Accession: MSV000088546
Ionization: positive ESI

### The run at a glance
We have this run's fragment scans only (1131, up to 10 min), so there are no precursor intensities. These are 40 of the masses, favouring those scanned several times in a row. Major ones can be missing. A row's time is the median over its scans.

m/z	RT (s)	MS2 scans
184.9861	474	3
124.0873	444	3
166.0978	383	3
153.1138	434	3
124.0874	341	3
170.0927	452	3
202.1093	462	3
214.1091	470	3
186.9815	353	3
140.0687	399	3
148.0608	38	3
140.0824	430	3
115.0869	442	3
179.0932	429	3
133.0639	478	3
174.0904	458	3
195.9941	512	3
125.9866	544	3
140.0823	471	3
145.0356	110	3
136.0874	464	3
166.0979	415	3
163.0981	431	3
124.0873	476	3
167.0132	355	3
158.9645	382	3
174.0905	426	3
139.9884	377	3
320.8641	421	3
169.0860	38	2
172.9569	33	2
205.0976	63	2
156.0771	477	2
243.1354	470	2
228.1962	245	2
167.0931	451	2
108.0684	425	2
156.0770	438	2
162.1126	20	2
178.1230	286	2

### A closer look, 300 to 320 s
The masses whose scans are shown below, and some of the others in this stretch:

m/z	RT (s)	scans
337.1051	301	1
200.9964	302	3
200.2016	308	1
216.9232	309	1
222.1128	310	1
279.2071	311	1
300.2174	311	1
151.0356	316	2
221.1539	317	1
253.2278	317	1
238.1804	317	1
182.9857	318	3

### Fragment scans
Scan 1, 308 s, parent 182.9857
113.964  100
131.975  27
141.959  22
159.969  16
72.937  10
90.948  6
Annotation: Reads as inorganic or metal-containing ion.

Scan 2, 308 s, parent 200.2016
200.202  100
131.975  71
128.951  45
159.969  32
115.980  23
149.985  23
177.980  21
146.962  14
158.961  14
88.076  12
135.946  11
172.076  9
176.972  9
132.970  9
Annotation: Reads as inorganic or metal-containing ion.

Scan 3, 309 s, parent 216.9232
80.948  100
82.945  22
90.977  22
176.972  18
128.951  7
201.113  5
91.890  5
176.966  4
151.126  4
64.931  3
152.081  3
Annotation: Reads as salt cluster ion (C2O2ClF3Na3+).

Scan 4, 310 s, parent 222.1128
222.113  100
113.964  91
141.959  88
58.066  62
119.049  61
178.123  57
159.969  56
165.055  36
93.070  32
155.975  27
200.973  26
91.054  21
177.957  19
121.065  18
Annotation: Tentative composition C12H16NO3+.

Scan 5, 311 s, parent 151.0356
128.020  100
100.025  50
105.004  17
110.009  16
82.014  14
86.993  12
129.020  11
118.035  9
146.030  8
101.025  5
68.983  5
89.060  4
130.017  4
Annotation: Reads as magnesium adduct ion (MgC5H7N2O2+).

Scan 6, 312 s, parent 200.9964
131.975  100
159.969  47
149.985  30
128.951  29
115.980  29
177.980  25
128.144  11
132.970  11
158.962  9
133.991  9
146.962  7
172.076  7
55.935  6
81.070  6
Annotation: Reads as inorganic or metal-containing ion.

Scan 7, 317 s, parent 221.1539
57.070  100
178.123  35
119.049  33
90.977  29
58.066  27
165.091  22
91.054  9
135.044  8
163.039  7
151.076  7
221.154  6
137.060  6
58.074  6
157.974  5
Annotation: Likely 2,6-Di-tert-butyl-1,4-benzoquinone, CC(C)(C)C1=CC(=O)C=C(C(C)(C)C)C1=O (C14H20O2, [M+H]+).
Peak formulas, by exact mass: m/z 57.070 C4H9+ | m/z 91.054 C7H7+ | m/z 119.049 C8H7O+ | m/z 135.044 C8H7O2+ (C6H14 lost) | m/z 137.060 C8H9O2+ (C6H12 lost) | m/z 151.076 C9H11O2+ (C5H10 lost) | m/z 165.091 C10H13O2+ (C4H8 lost) | m/z 221.154 C14H21O2+ precursor
Ranked candidates for C14H20O2 [M+H]+: 2,6-Di-tert-butyl-1,4-benzoquinone, CC(C)(C)C1=CC(=O)C=C(C(C)(C)C)C1=O 83% | CC(C)(C)C1=CC(=O)C(C(C)(C)C)=CC1=O 7% | not listed 10%

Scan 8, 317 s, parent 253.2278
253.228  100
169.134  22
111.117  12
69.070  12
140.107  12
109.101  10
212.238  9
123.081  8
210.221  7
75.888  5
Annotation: Ion C15H29N2O+, likely [M+H]+ of C15H28N2O; structure open.
Peak formulas, by exact mass: m/z 69.070 C5H9+ | m/z 109.101 C8H13+ | m/z 111.117 C8H15+ | m/z 123.081 C8H11O+ | m/z 140.107 C8H14NO+ | m/z 169.134 C9H17N2O+ (C6H12 lost) | m/z 253.228 C15H29N2O+ precursor
Ranked candidates for C15H28N2O [M+H]+: CC(C)N1C(=O)N(C(C)C)C2CCCCCCC21 11% | bis(4-ethylpiperidin-1-yl)methanone, CCC1CCN(C(=O)N2CCC(CC)CC2)CC1 4% | bis(3-ethylpiperidin-1-yl)methanone, CCC1CCCN(C(=O)N2CCCC(CC)C2)C1 3% | not listed 82%

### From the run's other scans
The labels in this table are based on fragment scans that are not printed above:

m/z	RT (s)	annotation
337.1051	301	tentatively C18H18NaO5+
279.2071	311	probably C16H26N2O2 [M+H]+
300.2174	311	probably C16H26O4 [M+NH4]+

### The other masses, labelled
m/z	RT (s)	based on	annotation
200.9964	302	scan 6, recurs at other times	probably an inorganic or metal-containing ion (perhaps background, or a peak's tail)
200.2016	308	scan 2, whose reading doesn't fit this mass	not assigned
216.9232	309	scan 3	probably a salt cluster ion
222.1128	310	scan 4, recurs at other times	tentatively C12H16NO3+ (perhaps background, or a peak's tail)
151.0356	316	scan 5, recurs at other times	probably a magnesium adduct ion (perhaps background, or a peak's tail)
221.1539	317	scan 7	likely 2,6-Di-tert-butyl-1,4-benzoquinone, C14H20O2 [M+H]+, usually a lab contaminant
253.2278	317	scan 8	probably C15H28N2O [M+H]+
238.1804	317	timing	probably [M+NH4]+ of the molecule that gives 221.1539 (likely 2,6-Di-tert-butyl-1,4-benzoquinone), usually a lab contaminant
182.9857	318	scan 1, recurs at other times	probably an inorganic or metal-containing ion (perhaps background, or a peak's tail)

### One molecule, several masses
- At 317 s, 2 masses probably come from one molecule, likely 2,6-Di-tert-butyl-1,4-benzoquinone (C14H20O2), usually a lab contaminant: 221.1539 [M+H]+ and 238.1804 [M+NH4]+.